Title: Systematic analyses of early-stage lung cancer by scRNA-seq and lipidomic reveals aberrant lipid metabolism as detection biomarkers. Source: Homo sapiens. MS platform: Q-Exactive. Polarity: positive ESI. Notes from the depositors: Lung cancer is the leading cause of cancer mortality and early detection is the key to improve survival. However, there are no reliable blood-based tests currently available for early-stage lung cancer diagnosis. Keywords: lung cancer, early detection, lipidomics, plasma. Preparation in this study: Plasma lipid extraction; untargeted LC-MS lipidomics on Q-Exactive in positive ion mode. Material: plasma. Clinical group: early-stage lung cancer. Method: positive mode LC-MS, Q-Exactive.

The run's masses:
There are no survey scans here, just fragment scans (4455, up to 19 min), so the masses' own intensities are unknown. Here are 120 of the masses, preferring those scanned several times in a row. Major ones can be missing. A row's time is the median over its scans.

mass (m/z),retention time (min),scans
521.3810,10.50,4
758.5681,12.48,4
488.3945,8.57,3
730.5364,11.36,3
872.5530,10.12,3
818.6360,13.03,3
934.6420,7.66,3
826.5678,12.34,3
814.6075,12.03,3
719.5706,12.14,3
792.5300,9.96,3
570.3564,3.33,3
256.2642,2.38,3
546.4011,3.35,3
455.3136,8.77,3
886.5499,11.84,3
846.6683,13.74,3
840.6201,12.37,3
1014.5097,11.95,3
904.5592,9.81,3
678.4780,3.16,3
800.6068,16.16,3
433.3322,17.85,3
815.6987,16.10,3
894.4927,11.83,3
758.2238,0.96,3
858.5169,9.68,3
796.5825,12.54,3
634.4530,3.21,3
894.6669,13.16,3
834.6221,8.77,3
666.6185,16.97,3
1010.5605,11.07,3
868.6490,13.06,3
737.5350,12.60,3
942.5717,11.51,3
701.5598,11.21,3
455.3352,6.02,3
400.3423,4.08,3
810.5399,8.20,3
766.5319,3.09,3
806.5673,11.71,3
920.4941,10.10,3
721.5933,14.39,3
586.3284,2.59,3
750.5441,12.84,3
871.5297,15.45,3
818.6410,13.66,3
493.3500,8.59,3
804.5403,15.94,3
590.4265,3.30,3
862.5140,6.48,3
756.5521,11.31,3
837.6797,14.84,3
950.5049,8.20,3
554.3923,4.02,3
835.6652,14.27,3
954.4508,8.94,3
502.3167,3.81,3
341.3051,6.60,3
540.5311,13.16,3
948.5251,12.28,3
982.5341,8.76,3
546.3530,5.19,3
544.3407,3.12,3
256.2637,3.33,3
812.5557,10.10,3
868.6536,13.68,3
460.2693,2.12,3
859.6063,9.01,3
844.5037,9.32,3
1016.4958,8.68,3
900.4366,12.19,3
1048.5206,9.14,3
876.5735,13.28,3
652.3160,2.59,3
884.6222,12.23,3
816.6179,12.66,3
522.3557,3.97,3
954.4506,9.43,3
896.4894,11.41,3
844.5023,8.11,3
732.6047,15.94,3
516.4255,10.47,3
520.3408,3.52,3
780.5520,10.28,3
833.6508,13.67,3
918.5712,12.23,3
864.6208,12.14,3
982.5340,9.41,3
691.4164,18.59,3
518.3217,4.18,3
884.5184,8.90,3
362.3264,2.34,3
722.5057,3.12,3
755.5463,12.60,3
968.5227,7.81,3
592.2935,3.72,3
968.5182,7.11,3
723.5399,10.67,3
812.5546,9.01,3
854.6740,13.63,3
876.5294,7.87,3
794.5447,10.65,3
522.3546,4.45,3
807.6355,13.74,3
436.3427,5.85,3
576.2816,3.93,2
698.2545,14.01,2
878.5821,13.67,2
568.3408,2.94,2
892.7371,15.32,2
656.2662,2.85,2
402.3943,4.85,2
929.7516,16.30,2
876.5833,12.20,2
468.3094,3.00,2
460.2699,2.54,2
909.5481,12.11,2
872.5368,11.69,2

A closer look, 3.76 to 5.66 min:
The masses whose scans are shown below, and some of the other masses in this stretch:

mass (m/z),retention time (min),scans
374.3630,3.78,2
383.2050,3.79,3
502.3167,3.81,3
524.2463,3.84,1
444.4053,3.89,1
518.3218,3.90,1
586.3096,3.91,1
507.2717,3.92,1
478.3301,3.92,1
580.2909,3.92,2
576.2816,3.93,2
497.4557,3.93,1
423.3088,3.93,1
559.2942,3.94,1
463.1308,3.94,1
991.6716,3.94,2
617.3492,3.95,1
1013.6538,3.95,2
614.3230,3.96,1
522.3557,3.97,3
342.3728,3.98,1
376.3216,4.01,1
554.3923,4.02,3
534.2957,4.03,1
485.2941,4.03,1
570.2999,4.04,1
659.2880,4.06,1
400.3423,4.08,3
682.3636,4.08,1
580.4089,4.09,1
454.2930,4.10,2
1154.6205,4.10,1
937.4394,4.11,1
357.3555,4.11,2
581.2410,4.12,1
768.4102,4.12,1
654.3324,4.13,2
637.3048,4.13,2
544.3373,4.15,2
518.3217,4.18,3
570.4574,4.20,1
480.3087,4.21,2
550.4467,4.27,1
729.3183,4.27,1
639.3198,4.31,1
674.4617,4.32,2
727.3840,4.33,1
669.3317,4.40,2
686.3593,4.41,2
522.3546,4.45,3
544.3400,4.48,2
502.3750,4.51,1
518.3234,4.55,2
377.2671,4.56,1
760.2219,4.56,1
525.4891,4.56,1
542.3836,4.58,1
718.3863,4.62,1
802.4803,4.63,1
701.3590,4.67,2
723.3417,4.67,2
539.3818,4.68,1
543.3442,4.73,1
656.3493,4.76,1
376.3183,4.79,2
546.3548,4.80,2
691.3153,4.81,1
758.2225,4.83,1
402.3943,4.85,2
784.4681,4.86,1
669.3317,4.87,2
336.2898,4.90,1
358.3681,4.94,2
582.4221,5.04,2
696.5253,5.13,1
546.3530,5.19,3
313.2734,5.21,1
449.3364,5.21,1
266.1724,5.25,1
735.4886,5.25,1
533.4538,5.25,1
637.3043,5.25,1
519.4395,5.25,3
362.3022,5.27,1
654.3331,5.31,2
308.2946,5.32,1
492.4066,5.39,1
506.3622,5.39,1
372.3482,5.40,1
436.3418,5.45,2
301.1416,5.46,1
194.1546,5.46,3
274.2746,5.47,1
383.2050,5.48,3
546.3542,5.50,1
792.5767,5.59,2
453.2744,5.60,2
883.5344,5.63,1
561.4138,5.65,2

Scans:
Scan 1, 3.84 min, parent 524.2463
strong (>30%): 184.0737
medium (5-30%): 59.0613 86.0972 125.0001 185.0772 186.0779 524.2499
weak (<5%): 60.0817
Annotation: Low-mass fragments fit 86.0972 C5H12N+, 59.0613 C2H7N2+.

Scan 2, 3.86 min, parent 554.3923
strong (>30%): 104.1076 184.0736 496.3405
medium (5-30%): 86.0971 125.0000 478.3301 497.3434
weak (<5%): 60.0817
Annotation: Likely formula C26H53N2O7P ([M+NH4]+, ion C26H57N3O7P+).
Peak assignments:
  60.0817 C3H10N+
  86.0971 C5H12N+
  104.1076 C5H14NO+
  478.3301 C24H49NO6P+ (C2H8N2O lost)
  496.3405 C24H51NO7P+ (C2H6N2 lost)

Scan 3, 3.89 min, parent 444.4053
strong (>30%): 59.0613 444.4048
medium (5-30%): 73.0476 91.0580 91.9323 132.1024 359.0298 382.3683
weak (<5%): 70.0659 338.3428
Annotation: Low-mass fragments fit 70.0659 C4H8N+, 59.0613 C2H7N2+.

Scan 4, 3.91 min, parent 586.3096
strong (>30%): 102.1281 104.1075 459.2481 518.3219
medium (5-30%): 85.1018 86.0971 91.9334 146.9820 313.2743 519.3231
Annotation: Low-mass fragments fit 104.1075 C5H14NO+, 102.1281 C6H16N+, 86.0971 C5H12N+, 85.1018 C6H13+. Tentative formulas, best first: C25H48NO14+, score 0.16.

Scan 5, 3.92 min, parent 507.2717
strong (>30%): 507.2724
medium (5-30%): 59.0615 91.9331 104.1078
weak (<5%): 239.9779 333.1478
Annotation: Ion formula probably C29H40NaO6+. Another ion of the same compound would help confirm this.

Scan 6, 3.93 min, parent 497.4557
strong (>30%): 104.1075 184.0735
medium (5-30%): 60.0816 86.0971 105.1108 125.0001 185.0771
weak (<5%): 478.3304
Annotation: Low-mass fragments fit 104.1075 C5H14NO+, 86.0971 C5H12N+, 60.0816 C3H10N+.

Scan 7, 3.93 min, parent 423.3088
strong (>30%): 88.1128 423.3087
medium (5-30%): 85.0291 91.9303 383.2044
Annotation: Low-mass fragments fit 88.1128 C5H14N+, 85.0291 C4H5O2+.

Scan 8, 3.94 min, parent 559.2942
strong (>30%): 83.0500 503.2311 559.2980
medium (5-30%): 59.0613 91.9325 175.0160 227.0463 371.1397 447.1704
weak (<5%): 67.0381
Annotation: Neutral losses: C4H8 to 503.2311. Low-mass fragments fit 59.0613 C2H7N2+.

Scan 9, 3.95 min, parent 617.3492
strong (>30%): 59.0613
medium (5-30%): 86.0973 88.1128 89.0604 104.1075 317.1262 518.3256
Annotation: Low-mass fragments fit 104.1075 C5H14NO+, 89.0604 C4H9O2+, 88.1128 C5H14N+, 86.0973 C5H12N+, 59.0613 C2H7N2+.

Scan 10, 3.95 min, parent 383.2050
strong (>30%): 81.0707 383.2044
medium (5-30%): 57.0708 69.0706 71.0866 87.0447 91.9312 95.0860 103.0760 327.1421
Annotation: [M+Na]+ of C18H32O7; best candidate, uncertain: Tributyl citrate, CCCCOC(=O)CC(O)(CC(=O)OCCCC)C(=O)OCCCC. This scan alone may not settle the call.
Peak assignments:
  57.0708 C4H9+
  69.0706 C5H9+
  71.0866 C5H11+
  81.0707 C6H9+
  87.0447 C4H7O2+
  95.0860 C7H11+
  103.0760 C5H11O2+
  327.1421 C14H24NaO7+ (C4H8 lost)
  383.2044 precursor
Chance of each structure for C18H32O7 [M+Na]+:
  Tributyl citrate, CCCCOC(=O)CC(O)(CC(=O)OCCCC)C(=O)OCCCC (61%)
  not listed (39%)

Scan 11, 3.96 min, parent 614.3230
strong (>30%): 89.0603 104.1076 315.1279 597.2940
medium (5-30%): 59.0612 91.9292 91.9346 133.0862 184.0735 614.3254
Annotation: Low-mass fragments fit 104.1076 C5H14NO+, 89.0603 C4H9O2+, 59.0612 C2H7N2+.

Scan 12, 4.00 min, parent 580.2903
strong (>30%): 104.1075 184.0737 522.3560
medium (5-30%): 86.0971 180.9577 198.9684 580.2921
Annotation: Low-mass fragments fit 104.1075 C5H14NO+, 86.0971 C5H12N+.

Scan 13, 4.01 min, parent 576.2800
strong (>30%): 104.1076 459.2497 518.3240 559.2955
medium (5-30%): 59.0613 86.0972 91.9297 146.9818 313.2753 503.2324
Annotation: Low-mass fragments fit 104.1076 C5H14NO+, 86.0972 C5H12N+, 59.0613 C2H7N2+.

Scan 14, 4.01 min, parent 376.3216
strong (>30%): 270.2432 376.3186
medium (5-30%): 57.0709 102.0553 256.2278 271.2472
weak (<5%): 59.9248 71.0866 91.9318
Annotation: Tentative formulas, best first: C24H42NO2+, score 0.84. If right, neutral C24H41NO2, [M+H]+. Under C24H42NO2+: assigned ions: 270.2432 C16H32NO2+, 256.2278 C15H30NO2+, 102.0553 C4H8NO2+, 71.0866 C5H11+, 57.0709 C4H9+.

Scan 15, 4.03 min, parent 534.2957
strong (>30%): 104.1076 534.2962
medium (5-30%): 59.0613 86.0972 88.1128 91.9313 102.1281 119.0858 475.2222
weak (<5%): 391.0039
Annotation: Probably LPC 16:0, C24H50NO7P, as [M+K]+.
Peak assignments:
  86.0972 C5H12N+
  88.1128 C5H14N+
  102.1281 C6H16N+
  104.1076 C5H14NO+
  119.0858 C9H11+
  475.2222 C21H41KO7P+ (C3H9N lost)
  534.2962 precursor

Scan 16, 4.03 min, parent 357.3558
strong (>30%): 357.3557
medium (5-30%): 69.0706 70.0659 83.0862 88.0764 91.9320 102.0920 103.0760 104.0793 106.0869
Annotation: Low-mass fragments fit 106.0869 C4H12NO2+, 88.0764 C4H10NO+, 83.0862 C6H11+, 70.0659 C4H8N+, 69.0706 C5H9+. Tentative formulas, best first: C20H45N4O+, score 0.35.

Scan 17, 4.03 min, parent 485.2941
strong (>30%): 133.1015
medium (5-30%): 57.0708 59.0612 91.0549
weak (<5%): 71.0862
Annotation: [M+H]+ of C29H40O6, probably CCCc1ccc(C2OC(C(O)CO)C3OC(c4ccc(CCC)cc4)OC(CCC)C3O2)cc1.
Peak assignments:
  57.0708 C4H9+
  71.0862 C5H11+
  91.0549 C7H7+ benzyl/tropylium
  133.1015 C10H13+
Chance of each structure for C29H40O6 [M+H]+:
  CCCc1ccc(C2OC(C(O)CO)C3OC(c4ccc(CCC)cc4)OC(CCC)C3O2)cc1 (74%)
  not listed (26%)

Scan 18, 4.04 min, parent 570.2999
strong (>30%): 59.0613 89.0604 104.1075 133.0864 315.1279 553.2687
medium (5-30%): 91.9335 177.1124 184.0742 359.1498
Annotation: Low-mass fragments fit 104.1075 C5H14NO+, 89.0604 C4H9O2+, 59.0613 C2H7N2+.

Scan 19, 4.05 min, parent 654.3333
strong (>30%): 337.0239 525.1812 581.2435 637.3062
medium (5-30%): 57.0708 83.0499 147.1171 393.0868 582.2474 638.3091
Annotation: [M+NH4]+ of C33H50O8P2; best candidate, uncertain: CC(C)(C)c1ccc(OP2(=O)OCC3(CO2)COP(=O)(Oc2ccc(C(C)(C)C)cc2C(C)(C)C)OC3)c(C(C)(C)C)c1.
Peak assignments:
  57.0708 C4H9+
  83.0499 C5H7O+
  147.1171 C11H15+
  393.0868 C15H23O8P2+
  525.1812 C25H35O8P2+ (C8H19N lost)
  581.2435 C29H43O8P2+ (C4H11N lost)
  637.3062 C33H51O8P2+ (NH3 lost)
Chance of each structure for C33H50O8P2 [M+NH4]+:
  CC(C)(C)c1ccc(OP2(=O)OCC3(CO2)COP(=O)(Oc2ccc(C(C)(C)C)cc2C(C)(C)C)OC3)c(C(C)(C)C)c1 (50%)
  not listed (50%)

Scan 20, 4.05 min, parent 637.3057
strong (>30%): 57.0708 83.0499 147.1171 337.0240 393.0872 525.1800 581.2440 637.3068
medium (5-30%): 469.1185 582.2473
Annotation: Appears at about the same time as scan 19, and together they fit one molecule, C33H50O8P2, as [M+NH4]+ there and [M+H]+ here. The ion is then C33H51O8P2+.
Peak assignments:
  57.0708 C4H9+
  83.0499 C5H7O+
  147.1171 C11H15+
  393.0872 C15H23O8P2+
  469.1185 C21H27O8P2+ (C12H24 lost)
  525.1800 C25H35O8P2+ (C8H16 lost)
  581.2440 C29H43O8P2+ (C4H8 lost)
  637.3068 precursor

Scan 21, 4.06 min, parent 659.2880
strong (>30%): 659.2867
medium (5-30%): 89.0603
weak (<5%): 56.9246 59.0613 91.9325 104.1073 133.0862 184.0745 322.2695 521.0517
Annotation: Comes out with scan 19, and together they fit one molecule, C33H50O8P2, as [M+NH4]+ there and [M+Na]+ here. [M+Na]+ of C33H50O8P2; best candidate, uncertain: CC(C)(C)c1ccc(OP2(=O)OCC3(CO2)COP(=O)(Oc2ccc(C(C)(C)C)cc2C(C)(C)C)OC3)c(C(C)(C)C)c1. Another ion of the same compound would help confirm this.

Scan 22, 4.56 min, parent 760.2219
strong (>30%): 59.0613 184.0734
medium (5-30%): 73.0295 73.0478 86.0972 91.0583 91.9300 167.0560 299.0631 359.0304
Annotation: Low-mass fragments fit 86.0972 C5H12N+, 73.0295 C3H5O2+, 59.0613 C2H7N2+.

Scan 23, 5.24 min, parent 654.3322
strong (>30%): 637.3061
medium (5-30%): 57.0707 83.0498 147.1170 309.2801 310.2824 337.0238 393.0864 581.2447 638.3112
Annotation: [M+NH4]+ of C33H50O8P2; best candidate, uncertain: CC(C)(C)c1ccc(OP2(=O)OCC3(CO2)COP(=O)(Oc2ccc(C(C)(C)C)cc2C(C)(C)C)OC3)c(C(C)(C)C)c1.
Peak assignments:
  57.0707 C4H9+
  83.0498 C5H7O+
  147.1170 C11H15+
  309.2801 C20H37O2+
  393.0864 C15H23O8P2+
  581.2447 C29H43O8P2+ (C4H11N lost)
  637.3061 C33H51O8P2+ (NH3 lost)
Chance of each structure for C33H50O8P2 [M+NH4]+:
  CC(C)(C)c1ccc(OP2(=O)OCC3(CO2)COP(=O)(Oc2ccc(C(C)(C)C)cc2C(C)(C)C)OC3)c(C(C)(C)C)c1 (62%)
  not listed (38%)

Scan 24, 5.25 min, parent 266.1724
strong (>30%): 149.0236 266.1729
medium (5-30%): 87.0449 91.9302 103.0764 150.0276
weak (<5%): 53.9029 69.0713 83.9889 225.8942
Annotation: Composition C13H25NNaO3+; not identified further. Another ion of the same compound would help confirm this.

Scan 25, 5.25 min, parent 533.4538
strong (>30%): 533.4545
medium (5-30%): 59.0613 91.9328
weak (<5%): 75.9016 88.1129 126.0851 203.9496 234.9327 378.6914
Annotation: Composition C32H62NaO4+; not identified further. Another ion of the same compound would help confirm this.

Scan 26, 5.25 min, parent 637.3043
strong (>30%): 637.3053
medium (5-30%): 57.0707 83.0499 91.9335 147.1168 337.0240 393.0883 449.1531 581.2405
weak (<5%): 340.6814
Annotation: Comes out with scan 23, and together they fit one molecule, C33H50O8P2, as [M+NH4]+ there and [M+H]+ here. That would make the ion C33H51O8P2+.
Peak assignments:
  57.0707 C4H9+
  83.0499 C5H7O+
  147.1168 C11H15+
  393.0883 C15H23O8P2+
  449.1531 C19H31O8P2+ (C14H20 lost)
  581.2405 C29H43O8P2+ (C4H8 lost)
  637.3053 precursor

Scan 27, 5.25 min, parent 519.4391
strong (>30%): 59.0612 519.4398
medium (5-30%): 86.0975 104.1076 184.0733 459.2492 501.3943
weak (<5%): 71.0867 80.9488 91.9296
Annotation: Low-mass fragments fit 104.1076 C5H14NO+, 86.0975 C5H12N+, 71.0867 C5H11+, 59.0612 C2H7N2+.

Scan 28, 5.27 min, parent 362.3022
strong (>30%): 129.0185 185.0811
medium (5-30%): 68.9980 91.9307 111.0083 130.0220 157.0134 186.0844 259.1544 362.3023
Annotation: Ion formula probably C21H41NNaO2+. Another ion of the same compound would help confirm this.

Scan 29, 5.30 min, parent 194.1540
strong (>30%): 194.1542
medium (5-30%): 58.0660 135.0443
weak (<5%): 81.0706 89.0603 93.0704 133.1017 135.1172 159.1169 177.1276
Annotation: Likely formula C12H19NO ([M+H]+, ion C12H20NO+).

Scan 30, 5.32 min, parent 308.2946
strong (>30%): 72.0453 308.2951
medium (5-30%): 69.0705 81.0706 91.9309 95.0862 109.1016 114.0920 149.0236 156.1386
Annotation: Tentatively the lipid FA 18:2 amide of dimethylamine (C20H37NO, [M+H]+).
Peak assignments:
  69.0705 C5H9+
  72.0453 C3H6NO+
  81.0706 C6H9+
  95.0862 C7H11+
  109.1016 C8H13+ (C12H25NO lost)
  114.0920 C6H12NO+ (C14H26 lost)
  156.1386 C9H18NO+ (C11H20 lost)
  308.2951 precursor

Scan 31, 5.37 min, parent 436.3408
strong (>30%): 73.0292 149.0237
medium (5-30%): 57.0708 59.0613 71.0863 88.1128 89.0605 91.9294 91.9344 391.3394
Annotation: Ion formula probably C26H46NO4+.
Peak assignments:
  57.0708 C4H9+
  71.0863 C5H11+
  73.0292 C3H5O2+
  149.0237 C8H5O3+

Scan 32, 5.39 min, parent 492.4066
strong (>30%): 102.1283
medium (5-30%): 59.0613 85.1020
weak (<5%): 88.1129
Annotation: Ion formula probably C30H54NO4+.
Peak assignments:
  85.1020 C6H13+

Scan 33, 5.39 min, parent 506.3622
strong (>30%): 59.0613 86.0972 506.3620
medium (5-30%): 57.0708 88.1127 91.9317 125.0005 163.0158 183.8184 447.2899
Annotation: Ion formula probably C26H53NO6P+. This scan alone may not settle the call.

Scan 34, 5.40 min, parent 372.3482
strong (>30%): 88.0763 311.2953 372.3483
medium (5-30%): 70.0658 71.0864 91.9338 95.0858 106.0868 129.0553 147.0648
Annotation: Ion formula probably C22H46NO3+.
Peak assignments:
  70.0658 C4H8N+
  71.0864 C5H11+
  88.0763 C4H10NO+
  95.0858 C7H11+
  106.0868 C4H12NO2+
  129.0553 C6H9O3+
  311.2953 C20H39O2+ (C2H7NO lost)
  372.3483 precursor
Chance of each structure for C22H45NO3 [M+H]+:
  N,N-bis(2-hydroxyethyl)octadecanamide, CCCCCCCCCCCCCCCCCC(=O)N(CCO)CCO (14%)
  2-(2-hydroxyethylamino)ethyl octadecanoate, CCCCCCCCCCCCCCCCCC(=O)OCCNCCO (4%)
  not listed (82%)

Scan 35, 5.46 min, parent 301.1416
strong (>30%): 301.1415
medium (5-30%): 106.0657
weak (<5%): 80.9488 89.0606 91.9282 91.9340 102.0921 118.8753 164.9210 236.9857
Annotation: Low-mass fragments fit 106.0657 C7H8N+, 89.0606 C4H9O2+.

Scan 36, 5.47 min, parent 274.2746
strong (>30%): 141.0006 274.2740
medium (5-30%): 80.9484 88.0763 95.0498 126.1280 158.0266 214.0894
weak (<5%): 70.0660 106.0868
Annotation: Composition C16H36NO2+; not identified further.

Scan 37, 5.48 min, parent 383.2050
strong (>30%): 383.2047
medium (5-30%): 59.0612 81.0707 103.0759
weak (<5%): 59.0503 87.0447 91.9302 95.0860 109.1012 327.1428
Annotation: [M+Na]+ of C18H32O7, probably Tributyl citrate, CCCCOC(=O)CC(O)(CC(=O)OCCCC)C(=O)OCCCC. Another ion of the same compound would help confirm this.
Peak assignments:
  59.0503 C3H7O+
  81.0707 C6H9+
  87.0447 C4H7O2+
  95.0860 C7H11+
  103.0759 C5H11O2+
  109.1012 C8H13+
  327.1428 C14H24NaO7+ (C4H8 lost)
  383.2047 precursor

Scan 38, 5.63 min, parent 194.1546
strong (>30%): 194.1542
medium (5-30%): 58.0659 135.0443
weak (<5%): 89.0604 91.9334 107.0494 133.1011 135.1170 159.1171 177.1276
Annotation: Likely formula C12H19NO ([M+H]+, ion C12H20NO+).

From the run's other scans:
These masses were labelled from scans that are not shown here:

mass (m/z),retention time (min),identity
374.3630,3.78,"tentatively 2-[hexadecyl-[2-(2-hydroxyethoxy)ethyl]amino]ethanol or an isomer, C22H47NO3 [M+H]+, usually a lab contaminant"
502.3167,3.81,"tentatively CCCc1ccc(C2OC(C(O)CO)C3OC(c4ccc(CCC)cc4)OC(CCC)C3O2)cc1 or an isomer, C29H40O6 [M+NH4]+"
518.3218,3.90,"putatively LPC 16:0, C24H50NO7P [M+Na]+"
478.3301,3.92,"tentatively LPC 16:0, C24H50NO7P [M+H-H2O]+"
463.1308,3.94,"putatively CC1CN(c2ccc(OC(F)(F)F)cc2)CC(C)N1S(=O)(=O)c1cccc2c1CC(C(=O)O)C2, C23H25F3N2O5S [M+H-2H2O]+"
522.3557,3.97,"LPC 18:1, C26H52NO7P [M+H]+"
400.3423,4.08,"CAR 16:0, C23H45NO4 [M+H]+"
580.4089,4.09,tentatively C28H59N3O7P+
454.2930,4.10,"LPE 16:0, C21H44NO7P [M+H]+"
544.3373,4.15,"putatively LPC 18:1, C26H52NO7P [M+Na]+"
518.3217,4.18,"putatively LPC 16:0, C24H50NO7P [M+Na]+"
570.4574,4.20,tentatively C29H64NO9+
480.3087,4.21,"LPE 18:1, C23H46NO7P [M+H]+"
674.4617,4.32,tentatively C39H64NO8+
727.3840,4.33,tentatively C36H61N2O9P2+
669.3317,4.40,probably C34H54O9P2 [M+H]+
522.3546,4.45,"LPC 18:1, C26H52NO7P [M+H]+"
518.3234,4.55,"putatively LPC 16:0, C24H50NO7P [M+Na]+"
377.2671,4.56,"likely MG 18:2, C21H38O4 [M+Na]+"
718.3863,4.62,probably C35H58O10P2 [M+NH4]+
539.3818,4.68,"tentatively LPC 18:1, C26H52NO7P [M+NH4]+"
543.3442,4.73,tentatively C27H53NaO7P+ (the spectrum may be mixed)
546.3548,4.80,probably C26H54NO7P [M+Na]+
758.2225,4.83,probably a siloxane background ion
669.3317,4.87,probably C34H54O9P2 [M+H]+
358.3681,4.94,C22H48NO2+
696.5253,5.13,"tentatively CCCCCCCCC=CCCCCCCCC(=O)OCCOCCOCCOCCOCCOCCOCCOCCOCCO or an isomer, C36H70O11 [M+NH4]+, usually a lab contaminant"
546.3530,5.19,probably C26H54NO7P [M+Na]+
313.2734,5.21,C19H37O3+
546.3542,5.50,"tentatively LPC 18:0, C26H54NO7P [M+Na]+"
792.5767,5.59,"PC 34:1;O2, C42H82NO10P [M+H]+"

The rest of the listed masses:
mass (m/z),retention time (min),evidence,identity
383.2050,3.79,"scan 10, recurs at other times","tentatively Tributyl citrate, C18H32O7 [M+Na]+, usually a lab contaminant (perhaps background, or a peak's tail)"
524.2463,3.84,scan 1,unknown
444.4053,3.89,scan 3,unknown
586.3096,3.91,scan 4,unknown
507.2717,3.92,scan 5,tentatively C29H40NaO6+
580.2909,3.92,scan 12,unknown
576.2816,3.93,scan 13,unknown
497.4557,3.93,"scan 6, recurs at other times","unknown (perhaps background, or a peak's tail)"
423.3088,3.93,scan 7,unknown
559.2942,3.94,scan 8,unknown
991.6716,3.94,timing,probably [2M+H]+ of the molecule that gives 534.2957 (likely LPC 16:0)
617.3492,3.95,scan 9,unknown
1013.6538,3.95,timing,probably [2M+Na]+ of the molecule that gives 534.2957 (likely LPC 16:0)
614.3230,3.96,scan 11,unknown
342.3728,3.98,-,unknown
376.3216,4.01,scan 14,unknown
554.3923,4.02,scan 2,probably C26H53N2O7P [M+NH4]+
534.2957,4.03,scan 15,"likely LPC 16:0, C24H50NO7P [M+K]+"
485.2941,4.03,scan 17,"likely CCCc1ccc(C2OC(C(O)CO)C3OC(c4ccc(CCC)cc4)OC(CCC)C3O2)cc1, C29H40O6 [M+H]+"
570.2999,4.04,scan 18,unknown
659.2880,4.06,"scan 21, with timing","probably [M+Na]+ of the molecule that gives 654.3324 (C33H50O8P2), usually a lab contaminant"
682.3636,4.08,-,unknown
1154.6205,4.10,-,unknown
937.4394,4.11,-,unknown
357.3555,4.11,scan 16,unknown
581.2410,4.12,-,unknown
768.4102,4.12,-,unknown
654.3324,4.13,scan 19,"tentatively CC(C)(C)c1ccc(OP2(=O)OCC3(CO2)COP(=O)(Oc2ccc(C(C)(C)C)cc2C(C)(C)C)OC3)c(C(C)(C)C)c1, C33H50O8P2 [M+NH4]+, usually a lab contaminant"
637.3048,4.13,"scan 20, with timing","probably [M+H]+ of the molecule that gives 654.3324 (C33H50O8P2), usually a lab contaminant"
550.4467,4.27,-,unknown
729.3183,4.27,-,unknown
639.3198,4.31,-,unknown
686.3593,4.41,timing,probably [M+NH4]+ of the molecule that gives 669.3317 (C34H54O9P2)
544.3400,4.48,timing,probably [M+Na]+ of the molecule that gives 522.3546 (LPC 18:1)
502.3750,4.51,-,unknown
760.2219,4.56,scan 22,unknown
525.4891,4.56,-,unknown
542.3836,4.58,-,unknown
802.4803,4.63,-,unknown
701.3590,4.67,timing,probably [M+H]+ of the molecule that gives 718.3863 (C35H58O10P2)
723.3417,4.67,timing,probably [M+Na]+ of the molecule that gives 718.3863 (C35H58O10P2)
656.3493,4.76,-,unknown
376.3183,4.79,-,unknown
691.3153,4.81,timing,probably [M+Na]+ of the molecule that gives 669.3317 (C34H54O9P2)
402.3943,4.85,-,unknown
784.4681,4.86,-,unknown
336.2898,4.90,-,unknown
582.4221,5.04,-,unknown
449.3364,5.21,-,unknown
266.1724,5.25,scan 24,probably C13H25NNaO3+
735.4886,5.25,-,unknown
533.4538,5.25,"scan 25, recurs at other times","probably C32H62NaO4+ (perhaps background, or a peak's tail)"
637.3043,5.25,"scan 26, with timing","probably [M+H]+ of the molecule that gives 654.3331 (C33H50O8P2), usually a lab contaminant"
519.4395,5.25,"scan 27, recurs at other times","unknown (perhaps background, or a peak's tail)"
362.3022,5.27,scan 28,tentatively C21H41NNaO2+
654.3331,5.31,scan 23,"tentatively CC(C)(C)c1ccc(OP2(=O)OCC3(CO2)COP(=O)(Oc2ccc(C(C)(C)C)cc2C(C)(C)C)OC3)c(C(C)(C)C)c1, C33H50O8P2 [M+NH4]+, usually a lab contaminant"
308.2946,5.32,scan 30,"tentatively FA 18:2 amide of dimethylamine, C20H37NO [M+H]+"
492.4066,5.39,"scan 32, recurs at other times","tentatively C30H54NO4+ (perhaps background, or a peak's tail)"
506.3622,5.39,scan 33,tentatively C26H53NO6P+
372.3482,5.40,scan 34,tentatively C22H46NO3+
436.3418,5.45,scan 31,tentatively C26H46NO4+
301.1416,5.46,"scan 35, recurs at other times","unknown (perhaps background, or a peak's tail)"
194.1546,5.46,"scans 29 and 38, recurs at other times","probably C12H19NO [M+H]+ (perhaps background, or a peak's tail)"
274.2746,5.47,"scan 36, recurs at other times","probably C16H36NO2+ (perhaps background, or a peak's tail)"
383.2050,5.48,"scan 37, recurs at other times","likely Tributyl citrate, C18H32O7 [M+Na]+, usually a lab contaminant (perhaps background, or a peak's tail)"
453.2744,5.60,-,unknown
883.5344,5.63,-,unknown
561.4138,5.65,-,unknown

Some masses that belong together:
- At 4.03 min, 3 masses probably come from one molecule, likely LPC 16:0 (C24H50NO7P): 534.2957 [M+K]+, 991.6716 [2M+H]+ and 1013.6538 [2M+Na]+.
- At 4.13 min, 3 masses probably come from one molecule, tentatively CC(C)(C)c1ccc(OP2(=O)OCC3(CO2)COP(=O)(Oc2ccc(C(C)(C)C)cc2C(C)(C)C)OC3)c(C(C)(C)C)c1 (C33H50O8P2), usually a lab contaminant: 654.3324 [M+NH4]+, 637.3048 [M+H]+ and 659.2880 [M+Na]+.
- At 4.40 min, 2 masses probably come from one molecule, C34H54O9P2: 669.3317 [M+H]+ and 686.3593 [M+NH4]+.
- At 4.45 min, 2 masses probably come from one molecule, LPC 18:1 (C26H52NO7P): 522.3546 [M+H]+ and 544.3400 [M+Na]+.
- At 4.62 min, 3 masses probably come from one molecule, C35H58O10P2: 718.3863 [M+NH4]+, 701.3590 [M+H]+ and 723.3417 [M+Na]+.
- At 4.87 min, 2 masses probably come from one molecule, C34H54O9P2: 669.3317 [M+H]+ and 691.3153 [M+Na]+.
- At 5.31 min, 2 masses probably come from one molecule, tentatively CC(C)(C)c1ccc(OP2(=O)OCC3(CO2)COP(=O)(Oc2ccc(C(C)(C)C)cc2C(C)(C)C)OC3)c(C(C)(C)C)c1 (C33H50O8P2), usually a lab contaminant: 654.3331 [M+NH4]+ and 637.3043 [M+H]+.